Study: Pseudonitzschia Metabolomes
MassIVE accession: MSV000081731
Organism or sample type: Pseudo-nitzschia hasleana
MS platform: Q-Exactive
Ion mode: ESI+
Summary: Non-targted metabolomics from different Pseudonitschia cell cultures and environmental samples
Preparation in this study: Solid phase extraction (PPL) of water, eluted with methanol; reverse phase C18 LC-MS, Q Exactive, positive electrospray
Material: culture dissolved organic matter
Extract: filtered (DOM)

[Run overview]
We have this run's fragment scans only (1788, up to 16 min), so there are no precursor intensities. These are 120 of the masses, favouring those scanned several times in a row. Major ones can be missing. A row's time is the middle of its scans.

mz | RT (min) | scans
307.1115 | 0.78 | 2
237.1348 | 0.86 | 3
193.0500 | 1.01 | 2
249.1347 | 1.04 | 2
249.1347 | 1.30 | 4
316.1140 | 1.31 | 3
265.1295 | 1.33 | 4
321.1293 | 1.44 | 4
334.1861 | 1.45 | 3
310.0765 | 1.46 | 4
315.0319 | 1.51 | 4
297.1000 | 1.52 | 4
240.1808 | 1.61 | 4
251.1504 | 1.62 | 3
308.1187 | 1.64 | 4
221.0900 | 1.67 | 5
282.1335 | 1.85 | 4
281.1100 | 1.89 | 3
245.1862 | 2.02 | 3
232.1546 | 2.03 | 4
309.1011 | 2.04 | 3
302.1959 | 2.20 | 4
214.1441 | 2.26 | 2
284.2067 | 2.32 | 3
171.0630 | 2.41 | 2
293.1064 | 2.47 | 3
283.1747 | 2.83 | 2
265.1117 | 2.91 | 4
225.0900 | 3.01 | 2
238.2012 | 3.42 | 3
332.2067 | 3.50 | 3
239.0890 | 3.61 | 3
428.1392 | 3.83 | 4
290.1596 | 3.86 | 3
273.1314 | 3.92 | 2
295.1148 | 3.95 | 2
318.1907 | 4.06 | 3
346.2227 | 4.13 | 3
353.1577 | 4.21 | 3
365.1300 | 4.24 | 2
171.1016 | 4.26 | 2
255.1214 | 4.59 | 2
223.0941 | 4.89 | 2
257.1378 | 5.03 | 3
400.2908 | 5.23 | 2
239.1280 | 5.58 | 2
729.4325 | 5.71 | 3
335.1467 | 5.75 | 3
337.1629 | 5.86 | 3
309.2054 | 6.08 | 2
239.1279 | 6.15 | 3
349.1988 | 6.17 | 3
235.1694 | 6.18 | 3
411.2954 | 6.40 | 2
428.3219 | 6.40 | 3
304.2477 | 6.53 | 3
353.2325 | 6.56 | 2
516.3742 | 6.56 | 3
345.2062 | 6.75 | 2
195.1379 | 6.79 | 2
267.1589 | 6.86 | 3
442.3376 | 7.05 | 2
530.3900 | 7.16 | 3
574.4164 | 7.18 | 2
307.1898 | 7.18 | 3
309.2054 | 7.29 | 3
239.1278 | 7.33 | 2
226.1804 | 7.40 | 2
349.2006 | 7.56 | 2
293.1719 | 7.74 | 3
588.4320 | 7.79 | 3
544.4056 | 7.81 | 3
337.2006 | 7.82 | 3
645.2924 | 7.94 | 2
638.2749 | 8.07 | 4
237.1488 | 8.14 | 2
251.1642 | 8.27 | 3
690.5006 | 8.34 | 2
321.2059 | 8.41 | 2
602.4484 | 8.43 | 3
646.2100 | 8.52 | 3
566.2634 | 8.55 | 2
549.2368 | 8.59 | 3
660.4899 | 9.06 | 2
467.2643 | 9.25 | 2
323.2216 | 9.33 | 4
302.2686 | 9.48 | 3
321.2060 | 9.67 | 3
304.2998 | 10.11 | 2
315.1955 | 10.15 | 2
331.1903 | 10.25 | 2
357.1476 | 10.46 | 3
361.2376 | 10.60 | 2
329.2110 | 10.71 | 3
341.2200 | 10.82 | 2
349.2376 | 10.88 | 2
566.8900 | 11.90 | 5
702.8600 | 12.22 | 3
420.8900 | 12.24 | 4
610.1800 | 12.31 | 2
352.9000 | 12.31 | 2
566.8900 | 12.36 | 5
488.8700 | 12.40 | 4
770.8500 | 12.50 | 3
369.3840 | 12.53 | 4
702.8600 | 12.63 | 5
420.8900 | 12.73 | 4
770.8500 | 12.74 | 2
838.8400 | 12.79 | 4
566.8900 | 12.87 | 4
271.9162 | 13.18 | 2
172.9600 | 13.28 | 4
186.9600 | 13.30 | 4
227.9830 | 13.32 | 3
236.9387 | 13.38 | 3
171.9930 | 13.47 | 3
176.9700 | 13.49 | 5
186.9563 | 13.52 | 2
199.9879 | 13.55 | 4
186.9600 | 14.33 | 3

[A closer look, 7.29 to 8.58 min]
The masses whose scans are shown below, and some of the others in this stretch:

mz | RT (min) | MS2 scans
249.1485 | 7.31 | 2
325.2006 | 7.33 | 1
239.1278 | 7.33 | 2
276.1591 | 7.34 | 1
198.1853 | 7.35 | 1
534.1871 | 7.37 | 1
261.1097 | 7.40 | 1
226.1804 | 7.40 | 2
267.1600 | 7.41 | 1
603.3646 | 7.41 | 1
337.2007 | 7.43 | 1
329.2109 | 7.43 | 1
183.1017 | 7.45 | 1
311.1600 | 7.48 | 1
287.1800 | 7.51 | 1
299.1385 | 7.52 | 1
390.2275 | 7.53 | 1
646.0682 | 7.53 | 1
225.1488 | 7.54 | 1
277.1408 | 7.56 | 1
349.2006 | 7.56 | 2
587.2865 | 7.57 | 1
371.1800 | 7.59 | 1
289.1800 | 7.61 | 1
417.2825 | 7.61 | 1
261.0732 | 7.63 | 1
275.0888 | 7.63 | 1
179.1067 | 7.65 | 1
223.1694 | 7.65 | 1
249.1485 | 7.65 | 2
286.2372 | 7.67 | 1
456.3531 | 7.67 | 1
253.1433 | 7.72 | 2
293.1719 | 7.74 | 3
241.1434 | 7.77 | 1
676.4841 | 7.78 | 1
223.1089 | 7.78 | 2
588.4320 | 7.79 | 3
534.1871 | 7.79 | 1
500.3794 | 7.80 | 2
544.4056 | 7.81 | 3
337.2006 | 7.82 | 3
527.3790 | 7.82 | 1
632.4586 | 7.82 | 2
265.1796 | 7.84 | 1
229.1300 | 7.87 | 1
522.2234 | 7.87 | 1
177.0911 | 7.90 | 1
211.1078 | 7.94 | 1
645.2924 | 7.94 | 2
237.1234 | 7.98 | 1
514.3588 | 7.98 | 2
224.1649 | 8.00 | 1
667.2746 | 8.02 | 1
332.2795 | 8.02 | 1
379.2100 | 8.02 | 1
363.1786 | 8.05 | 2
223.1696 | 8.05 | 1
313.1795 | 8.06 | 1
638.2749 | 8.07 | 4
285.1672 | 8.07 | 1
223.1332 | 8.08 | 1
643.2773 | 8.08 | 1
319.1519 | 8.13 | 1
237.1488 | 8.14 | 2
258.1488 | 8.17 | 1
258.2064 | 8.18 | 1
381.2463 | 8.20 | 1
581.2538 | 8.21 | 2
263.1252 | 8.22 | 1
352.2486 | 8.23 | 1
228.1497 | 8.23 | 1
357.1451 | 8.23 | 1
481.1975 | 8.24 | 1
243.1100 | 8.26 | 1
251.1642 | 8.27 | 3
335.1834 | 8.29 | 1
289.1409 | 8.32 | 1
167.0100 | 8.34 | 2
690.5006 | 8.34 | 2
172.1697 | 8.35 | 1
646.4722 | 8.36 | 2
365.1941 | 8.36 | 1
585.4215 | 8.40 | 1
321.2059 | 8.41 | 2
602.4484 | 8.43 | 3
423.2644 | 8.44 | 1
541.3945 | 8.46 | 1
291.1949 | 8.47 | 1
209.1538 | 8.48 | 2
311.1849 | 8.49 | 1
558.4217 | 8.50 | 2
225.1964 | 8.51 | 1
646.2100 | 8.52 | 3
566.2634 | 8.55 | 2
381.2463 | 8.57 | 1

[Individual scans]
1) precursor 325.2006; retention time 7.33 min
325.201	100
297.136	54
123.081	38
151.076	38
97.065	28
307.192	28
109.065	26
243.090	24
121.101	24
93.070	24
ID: Tentative composition C18H29O5+. Estimated probability 0.81.

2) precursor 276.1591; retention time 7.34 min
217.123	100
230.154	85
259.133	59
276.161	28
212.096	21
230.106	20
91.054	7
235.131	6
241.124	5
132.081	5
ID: Mass differences fit NH3 to 259.133, CH2O2 to 230.154. Likely formula C16H21NO3 ([M+H]+, ion C16H22NO3+). Estimated probability 0.84. Class: Carboxylic acids and derivatives.

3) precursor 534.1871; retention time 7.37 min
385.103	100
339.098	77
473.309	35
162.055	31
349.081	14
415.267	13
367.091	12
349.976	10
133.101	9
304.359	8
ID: Likely formula C28H27N3O8 ([M+H]+, ion C28H28N3O8+). Estimated probability 0.83.

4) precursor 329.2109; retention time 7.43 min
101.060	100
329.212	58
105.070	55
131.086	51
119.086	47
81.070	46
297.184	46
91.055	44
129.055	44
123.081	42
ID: Mass differences fit CH4O to 297.184. Tentatively the lipid FA 20:7;O methyl ester (C21H28O3, [M+H]+). Estimated probability 0.52.

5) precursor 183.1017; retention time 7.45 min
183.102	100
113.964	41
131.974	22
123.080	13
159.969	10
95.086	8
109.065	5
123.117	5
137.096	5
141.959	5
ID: Mass differences fit CH2O2 to 137.096, C2H4O2 to 123.080. Ion formula C10H15O3+; adduct and structure open. A better scan would help confirm this.

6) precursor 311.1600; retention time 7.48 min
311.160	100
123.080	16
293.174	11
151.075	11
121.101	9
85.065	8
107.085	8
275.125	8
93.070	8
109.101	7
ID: Tentative composition C15H23N2O5+. This spectrum alone may not be enough to confirm it. Estimated probability 0.66.

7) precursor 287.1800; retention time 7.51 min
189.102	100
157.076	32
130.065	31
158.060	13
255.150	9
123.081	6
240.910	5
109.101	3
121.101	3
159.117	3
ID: Small ions: 123.081 C8H11O+. Formula: undetermined. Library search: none.

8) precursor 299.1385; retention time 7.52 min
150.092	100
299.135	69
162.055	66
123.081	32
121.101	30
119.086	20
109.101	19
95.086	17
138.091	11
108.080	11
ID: Small ions: 150.092 C9H12NO+, 123.081 C8H11O+, 121.101 C9H13+, 119.086 C9H11+, 109.101 C8H13+. Ranked ion formulas (unconfirmed): C17H19N2O3+ 0.41. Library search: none.

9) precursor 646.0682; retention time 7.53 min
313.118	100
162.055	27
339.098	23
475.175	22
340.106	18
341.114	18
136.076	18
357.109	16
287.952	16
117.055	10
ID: Small ions: 136.076 C8H10NO+, 117.055 C5H9O3+. Formula: undetermined. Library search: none.

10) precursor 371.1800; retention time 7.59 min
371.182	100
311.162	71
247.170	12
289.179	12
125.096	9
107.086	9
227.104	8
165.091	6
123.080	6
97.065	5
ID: Small ions: 125.096 C8H13O+, 107.086 C8H11+. Formula: undetermined. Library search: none.

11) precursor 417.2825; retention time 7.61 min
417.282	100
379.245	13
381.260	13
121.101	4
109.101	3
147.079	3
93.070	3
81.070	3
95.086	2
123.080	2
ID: Mass differences fit 2 H2O to 381.260. Likely formula C20H42O7 ([M+Na]+, ion C20H42NaO7+). Estimated probability 0.92. Class: Organooxygen compounds. Another ion of the same compound would help confirm this.

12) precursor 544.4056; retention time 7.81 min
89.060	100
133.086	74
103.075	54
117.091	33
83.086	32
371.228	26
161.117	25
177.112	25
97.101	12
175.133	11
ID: Likely formula C26H54O10 ([M+NH4]+, ion C26H58NO10+). Estimated probability 0.98. Class: Organooxygen compounds.
Ranked candidates for C26H54O10 [M+NH4]+: 0.10 OCCCCCCCCCCOCCOCCOCCOCCOCCOCCOCCOCCO (in silico); 0.04 CCCCCCCCC(O)COCCOCCOCCOCCOCCOCCOCCOCCO; 0.86 other

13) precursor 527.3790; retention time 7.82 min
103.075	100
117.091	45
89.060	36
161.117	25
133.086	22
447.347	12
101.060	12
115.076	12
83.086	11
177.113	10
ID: Elutes with scan 12, and together they fit one molecule, C26H54O10, as [M+NH4]+ there and [M+H]+ here. So this ion is probably C26H55O10+.

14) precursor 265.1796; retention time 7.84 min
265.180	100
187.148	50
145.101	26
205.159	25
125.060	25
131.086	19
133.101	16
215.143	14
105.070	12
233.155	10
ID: Ion formula C16H25O3+; adduct and structure open. Estimated probability 1.00.

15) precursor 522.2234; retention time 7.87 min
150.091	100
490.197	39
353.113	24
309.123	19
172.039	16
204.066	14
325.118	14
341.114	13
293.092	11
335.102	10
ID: Likely formula C28H31N3O7 ([M+H]+, ion C28H32N3O7+). Estimated probability 0.97.

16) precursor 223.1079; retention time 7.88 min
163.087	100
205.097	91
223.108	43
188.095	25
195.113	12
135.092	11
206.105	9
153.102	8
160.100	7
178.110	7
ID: Likely formula C11H14N2O3 ([M+H]+, ion C11H15N2O3+). Estimated probability 0.92.

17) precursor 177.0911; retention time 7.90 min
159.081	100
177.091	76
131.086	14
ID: Ion formula C11H13O2+; adduct and structure open. Estimated probability 1.00.

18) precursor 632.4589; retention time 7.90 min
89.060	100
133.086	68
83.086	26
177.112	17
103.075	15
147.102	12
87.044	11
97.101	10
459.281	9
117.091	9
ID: Likely formula C30H62O12 ([M+NH4]+, ion C30H66NO12+). Estimated probability 0.92. Class: Organooxygen compounds.
Ranked candidates for C30H62O12 [M+NH4]+: 0.09 OCCCCCCCCCCOCCOCCOCCOCCOCCOCCOCCOCCOCCOCCO (in silico); 0.05 CCCCCCCCC(O)COCCOCCOCCOCCOCCOCCOCCOCCOCCOCCO (in silico); 0.86 other

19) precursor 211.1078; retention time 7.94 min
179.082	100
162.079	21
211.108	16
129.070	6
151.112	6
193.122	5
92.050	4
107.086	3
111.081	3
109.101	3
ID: Mass differences fit CH4O to 179.082. Likely formula C10H14N2O3 ([M+H]+, ion C10H15N2O3+). Estimated probability 0.78.

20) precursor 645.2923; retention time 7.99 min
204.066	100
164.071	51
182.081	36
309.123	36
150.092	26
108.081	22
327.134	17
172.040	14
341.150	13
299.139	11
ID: Likely formula C35H40N4O8 ([M+H]+, ion C35H41N4O8+). Estimated probability 0.98. Class: Tetrapyrroles and derivatives.
Ranked candidates for C35H40N4O8 [M+H]+: 0.13 CCc1c(Cc2[nH]c3c(c2C)C(=O)C(C(=O)OC)C3c2[nH]c(CC3NC(=O)C(C4CO4)=C3C)c(C)c2CCC(=O)O)[nH]c(C=O)c1C (in silico); 0.09 C=CC1=C(C)C(Cc2[nH]c(C3c4[nH]c(Cc5[nH]c(C=O)c(C)c5CCO)c(C)c4C(=O)C3C(=O)OC)c(CCC(=O)O)c2C)NC1=O; 0.78 other

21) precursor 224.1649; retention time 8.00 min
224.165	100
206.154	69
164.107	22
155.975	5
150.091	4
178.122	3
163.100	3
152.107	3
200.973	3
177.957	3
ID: Likely formula C13H21NO2 ([M+H]+, ion C13H22NO2+). Estimated probability 0.87.

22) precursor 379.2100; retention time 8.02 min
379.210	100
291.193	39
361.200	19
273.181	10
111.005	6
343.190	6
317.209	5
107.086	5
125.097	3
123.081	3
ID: Likely formula C19H32O6 ([M+Na]+, ion C19H32NaO6+). Estimated probability 0.94.

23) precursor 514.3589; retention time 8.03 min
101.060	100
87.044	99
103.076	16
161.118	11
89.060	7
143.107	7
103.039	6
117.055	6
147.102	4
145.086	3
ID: Likely formula C24H48O10 ([M+NH4]+, ion C24H52NO10+). Estimated probability 0.90.

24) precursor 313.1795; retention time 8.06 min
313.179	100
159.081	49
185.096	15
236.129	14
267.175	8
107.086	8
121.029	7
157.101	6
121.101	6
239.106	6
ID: Tentative composition C20H25O3+. Estimated probability 0.65.

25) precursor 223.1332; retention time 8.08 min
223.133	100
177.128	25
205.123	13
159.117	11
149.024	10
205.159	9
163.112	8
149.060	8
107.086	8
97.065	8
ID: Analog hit: Terrecyclic Acid | C=C1C(=O)CC2C3CCC(C(=O)O)C12CC3(C)C | [M+H]+ | delta -26.0157 | -C2H2. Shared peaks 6, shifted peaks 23. That gives C13H18O3 ([M+H]+). Treat the relationship as a lead only.

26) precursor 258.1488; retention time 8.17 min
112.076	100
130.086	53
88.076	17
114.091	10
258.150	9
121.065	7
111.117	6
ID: Ion formula C16H20NO2+; adduct and structure open. Estimated probability 0.99.

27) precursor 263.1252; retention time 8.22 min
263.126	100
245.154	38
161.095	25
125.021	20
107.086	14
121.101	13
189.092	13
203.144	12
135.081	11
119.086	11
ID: Likely formula C13H20O4 ([M+Na]+, ion C13H20NaO4+). Estimated probability 0.92.

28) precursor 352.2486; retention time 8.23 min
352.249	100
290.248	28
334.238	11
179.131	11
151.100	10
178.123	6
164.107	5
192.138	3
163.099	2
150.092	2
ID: Ion formula C20H34NO4+; adduct and structure open. Estimated probability 1.00.

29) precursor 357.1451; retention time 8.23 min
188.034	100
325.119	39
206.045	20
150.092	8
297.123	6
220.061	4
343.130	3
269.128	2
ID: Tentative composition C19H21N2O5+. Estimated probability 0.85.

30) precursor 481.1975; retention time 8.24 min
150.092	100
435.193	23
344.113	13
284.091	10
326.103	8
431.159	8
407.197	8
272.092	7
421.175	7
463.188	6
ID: Likely formula C26H28N2O7 ([M+H]+, ion C26H29N2O7+). Estimated probability 0.88.

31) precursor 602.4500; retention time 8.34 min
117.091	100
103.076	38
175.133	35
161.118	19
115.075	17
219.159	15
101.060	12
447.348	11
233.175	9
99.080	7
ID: Likely formula C29H60O11 ([M+NH4]+, ion C29H64NO11+). Estimated probability 0.97.

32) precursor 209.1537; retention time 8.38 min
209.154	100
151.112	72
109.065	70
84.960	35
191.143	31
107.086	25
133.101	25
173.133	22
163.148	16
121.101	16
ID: Mass differences fit H2O to 191.143, 2 H2O to 173.133, CH2O2 to 163.148. Likely formula C13H20O2 ([M+H]+, ion C13H21O2+). Estimated probability 0.80.

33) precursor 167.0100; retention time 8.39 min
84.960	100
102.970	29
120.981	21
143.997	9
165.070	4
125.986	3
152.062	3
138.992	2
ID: Reads as calcium adduct ion (CaC3H8N2O2Na+). Estimated probability 0.86.

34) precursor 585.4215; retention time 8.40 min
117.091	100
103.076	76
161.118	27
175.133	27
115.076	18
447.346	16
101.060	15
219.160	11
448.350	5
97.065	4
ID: Elutes with scan 31, and the two masses fit one molecule, C29H60O11, as [M+NH4]+ there and [M+H]+ here. That would make the ion C29H61O11+.

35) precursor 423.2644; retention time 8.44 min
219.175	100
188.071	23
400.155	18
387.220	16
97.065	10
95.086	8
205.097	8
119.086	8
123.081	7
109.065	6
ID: Tentative composition C26H35N2O3+. Estimated probability 0.81.

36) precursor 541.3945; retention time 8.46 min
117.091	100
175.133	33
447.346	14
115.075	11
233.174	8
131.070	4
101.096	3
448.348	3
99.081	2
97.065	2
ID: [M+H]+ of C27H56O10; best candidate, uncertain: PPG (9), CC(O)COC(C)COC(C)COC(C)COC(C)COC(C)COC(C)COC(C)COC(C)CO. Estimated probability 0.67. Class: Organooxygen compounds.
Ranked candidates for C27H56O10 [M+H]+: 0.67 PPG (9), CC(O)COC(C)COC(C)COC(C)COC(C)COC(C)COC(C)COC(C)COC(C)CO; 0.33 other

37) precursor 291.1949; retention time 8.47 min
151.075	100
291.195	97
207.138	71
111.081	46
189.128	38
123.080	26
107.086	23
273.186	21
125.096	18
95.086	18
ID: Ion formula C18H27O3+; adduct and structure open. Estimated probability 0.99.

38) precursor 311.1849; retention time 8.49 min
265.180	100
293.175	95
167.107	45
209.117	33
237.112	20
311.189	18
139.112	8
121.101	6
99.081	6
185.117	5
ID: Ion formula C17H27O5+; adduct and structure open. Estimated probability 0.94.

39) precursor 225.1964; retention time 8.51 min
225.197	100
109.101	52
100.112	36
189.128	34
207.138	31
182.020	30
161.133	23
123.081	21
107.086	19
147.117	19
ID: [M+H]+ of C13H24N2O; best candidate, uncertain: Dicyclohexylurea, O=C(NC1CCCCC1)NC1CCCCC1. A better scan would help confirm this. Estimated probability 0.66.
Ranked candidates for C13H24N2O [M+H]+: 0.66 Dicyclohexylurea, O=C(NC1CCCCC1)NC1CCCCC1; 0.34 other

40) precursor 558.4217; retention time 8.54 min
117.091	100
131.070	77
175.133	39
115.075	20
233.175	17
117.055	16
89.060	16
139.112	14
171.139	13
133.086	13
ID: Comes out with scan 36, and together they fit one molecule, C27H56O10, as [M+H]+ there and [M+NH4]+ here. Tentatively PPG (9), CC(O)COC(C)COC(C)COC(C)COC(C)COC(C)COC(C)COC(C)COC(C)CO or a related isomer (C27H56O10, [M+NH4]+). Estimated probability 0.68.
Ranked candidates for C27H56O10 [M+NH4]+: 0.47 PPG (9), CC(O)COC(C)COC(C)COC(C)COC(C)COC(C)COC(C)COC(C)COC(C)CO; 0.53 other

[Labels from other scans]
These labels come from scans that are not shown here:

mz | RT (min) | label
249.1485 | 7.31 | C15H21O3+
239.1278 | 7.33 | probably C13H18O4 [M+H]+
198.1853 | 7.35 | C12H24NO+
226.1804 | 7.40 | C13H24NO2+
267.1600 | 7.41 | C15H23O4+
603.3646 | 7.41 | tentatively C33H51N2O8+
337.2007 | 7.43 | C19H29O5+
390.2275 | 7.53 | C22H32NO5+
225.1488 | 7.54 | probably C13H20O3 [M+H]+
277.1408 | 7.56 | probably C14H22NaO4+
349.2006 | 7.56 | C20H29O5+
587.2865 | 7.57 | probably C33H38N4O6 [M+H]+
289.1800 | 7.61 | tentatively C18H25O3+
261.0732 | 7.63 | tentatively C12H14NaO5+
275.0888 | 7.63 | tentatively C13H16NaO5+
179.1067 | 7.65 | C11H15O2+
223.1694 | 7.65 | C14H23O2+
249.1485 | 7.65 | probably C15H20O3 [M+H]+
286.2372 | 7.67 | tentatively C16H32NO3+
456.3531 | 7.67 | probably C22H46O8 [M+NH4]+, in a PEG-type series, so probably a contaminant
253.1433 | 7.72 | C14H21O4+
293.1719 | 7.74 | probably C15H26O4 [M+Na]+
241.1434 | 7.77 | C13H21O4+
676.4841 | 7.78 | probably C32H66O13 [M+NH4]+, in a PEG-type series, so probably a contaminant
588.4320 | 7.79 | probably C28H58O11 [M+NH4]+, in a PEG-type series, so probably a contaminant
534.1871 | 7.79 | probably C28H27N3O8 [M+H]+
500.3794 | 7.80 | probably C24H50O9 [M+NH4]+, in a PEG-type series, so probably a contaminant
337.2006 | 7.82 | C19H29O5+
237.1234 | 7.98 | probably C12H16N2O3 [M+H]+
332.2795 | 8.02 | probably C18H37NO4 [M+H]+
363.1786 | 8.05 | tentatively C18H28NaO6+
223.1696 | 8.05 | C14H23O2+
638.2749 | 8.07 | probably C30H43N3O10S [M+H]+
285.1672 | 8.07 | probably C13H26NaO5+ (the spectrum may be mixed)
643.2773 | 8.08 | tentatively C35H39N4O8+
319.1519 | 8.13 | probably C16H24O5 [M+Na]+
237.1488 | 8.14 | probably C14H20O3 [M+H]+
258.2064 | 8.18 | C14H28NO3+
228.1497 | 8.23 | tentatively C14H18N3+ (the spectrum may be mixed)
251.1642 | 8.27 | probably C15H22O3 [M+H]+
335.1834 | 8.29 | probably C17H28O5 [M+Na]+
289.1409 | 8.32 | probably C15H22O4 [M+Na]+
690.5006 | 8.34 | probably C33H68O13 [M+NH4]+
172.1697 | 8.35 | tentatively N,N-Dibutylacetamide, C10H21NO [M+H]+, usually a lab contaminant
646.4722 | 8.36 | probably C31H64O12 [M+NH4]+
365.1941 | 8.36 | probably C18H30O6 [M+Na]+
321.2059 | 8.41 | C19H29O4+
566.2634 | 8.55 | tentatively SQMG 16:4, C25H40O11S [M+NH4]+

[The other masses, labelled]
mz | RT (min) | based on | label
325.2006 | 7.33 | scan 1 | tentatively C18H29O5+
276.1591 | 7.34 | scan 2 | probably C16H21NO3 [M+H]+
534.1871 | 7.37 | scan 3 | probably C28H27N3O8 [M+H]+
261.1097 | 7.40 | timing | probably [M+Na]+ of the molecule that gives 239.1278 (C13H18O4)
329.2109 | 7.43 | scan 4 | tentatively FA 20:7;O methyl ester, C21H28O3 [M+H]+
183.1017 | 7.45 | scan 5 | probably C10H15O3+
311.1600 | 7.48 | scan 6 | tentatively C15H23N2O5+
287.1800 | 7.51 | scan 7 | unknown
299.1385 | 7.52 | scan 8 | unknown
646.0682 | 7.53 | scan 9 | unknown
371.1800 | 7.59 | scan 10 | unknown
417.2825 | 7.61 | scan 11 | probably C20H42O7 [M+Na]+
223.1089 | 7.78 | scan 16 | probably C11H14N2O3 [M+H]+
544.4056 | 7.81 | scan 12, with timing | probably [M+NH4]+ of the molecule that gives 527.3790 (C26H54O10)
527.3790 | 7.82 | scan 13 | probably C26H54O10 [M+H]+
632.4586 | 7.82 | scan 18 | probably C30H62O12 [M+NH4]+, in a PEG-type series, so probably a contaminant
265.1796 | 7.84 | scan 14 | C16H25O3+
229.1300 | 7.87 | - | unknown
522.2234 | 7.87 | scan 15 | probably C28H31N3O7 [M+H]+
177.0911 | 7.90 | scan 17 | C11H13O2+
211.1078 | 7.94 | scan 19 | probably C10H14N2O3 [M+H]+
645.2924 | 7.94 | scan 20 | probably C35H40N4O8 [M+H]+
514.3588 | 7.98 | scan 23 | probably C24H48O10 [M+NH4]+
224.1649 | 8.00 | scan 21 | probably C13H21NO2 [M+H]+
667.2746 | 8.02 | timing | probably [M+Na]+ of the molecule that gives 645.2924 (C35H40N4O8)
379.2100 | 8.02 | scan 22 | probably C19H32O6 [M+Na]+
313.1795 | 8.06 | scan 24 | tentatively C20H25O3+
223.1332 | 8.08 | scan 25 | probably C13H18O3 [M+H]+
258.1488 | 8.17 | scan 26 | C16H20NO2+
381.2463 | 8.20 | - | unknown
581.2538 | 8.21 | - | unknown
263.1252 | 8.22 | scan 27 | probably C13H20O4 [M+Na]+
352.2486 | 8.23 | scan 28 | C20H34NO4+
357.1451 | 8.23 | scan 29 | tentatively C19H21N2O5+
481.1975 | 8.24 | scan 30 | probably C26H28N2O7 [M+H]+
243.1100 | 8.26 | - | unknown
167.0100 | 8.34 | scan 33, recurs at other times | probably a calcium adduct ion (perhaps background, or a peak's tail)
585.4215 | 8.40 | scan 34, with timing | probably [M+H]+ of the molecule that gives 602.4484 (C29H60O11)
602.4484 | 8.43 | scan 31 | probably C29H60O11 [M+NH4]+
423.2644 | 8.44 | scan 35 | tentatively C26H35N2O3+
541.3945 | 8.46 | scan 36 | tentatively PPG (9), C27H56O10 [M+H]+, usually a lab contaminant
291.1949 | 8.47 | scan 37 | C18H27O3+
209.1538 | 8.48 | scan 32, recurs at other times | probably C13H20O2 [M+H]+ (perhaps background, or a peak's tail)
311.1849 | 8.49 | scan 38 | C17H27O5+
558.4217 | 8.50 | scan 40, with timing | probably [M+NH4]+ of the molecule that gives 541.3945 (tentatively PPG (9)), usually a lab contaminant
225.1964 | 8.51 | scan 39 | tentatively Dicyclohexylurea, C13H24N2O [M+H]+, usually a lab contaminant
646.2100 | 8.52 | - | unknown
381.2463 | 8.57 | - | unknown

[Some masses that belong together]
- At 7.33 min, 2 masses probably come from one molecule, C13H18O4: 239.1278 [M+H]+ and 261.1097 [M+Na]+.
- At 7.82 min, 2 masses probably come from one molecule, C26H54O10: 527.3790 [M+H]+ and 544.4056 [M+NH4]+.
- At 7.94 min, 2 masses probably come from one molecule, C35H40N4O8: 645.2924 [M+H]+ and 667.2746 [M+Na]+.
- At 8.43 min, 2 masses probably come from one molecule, C29H60O11: 602.4484 [M+NH4]+ and 585.4215 [M+H]+.
- At 8.46 min, 2 masses probably come from one molecule, tentatively PPG (9) (C27H56O10), usually a lab contaminant: 541.3945 [M+H]+ and 558.4217 [M+NH4]+.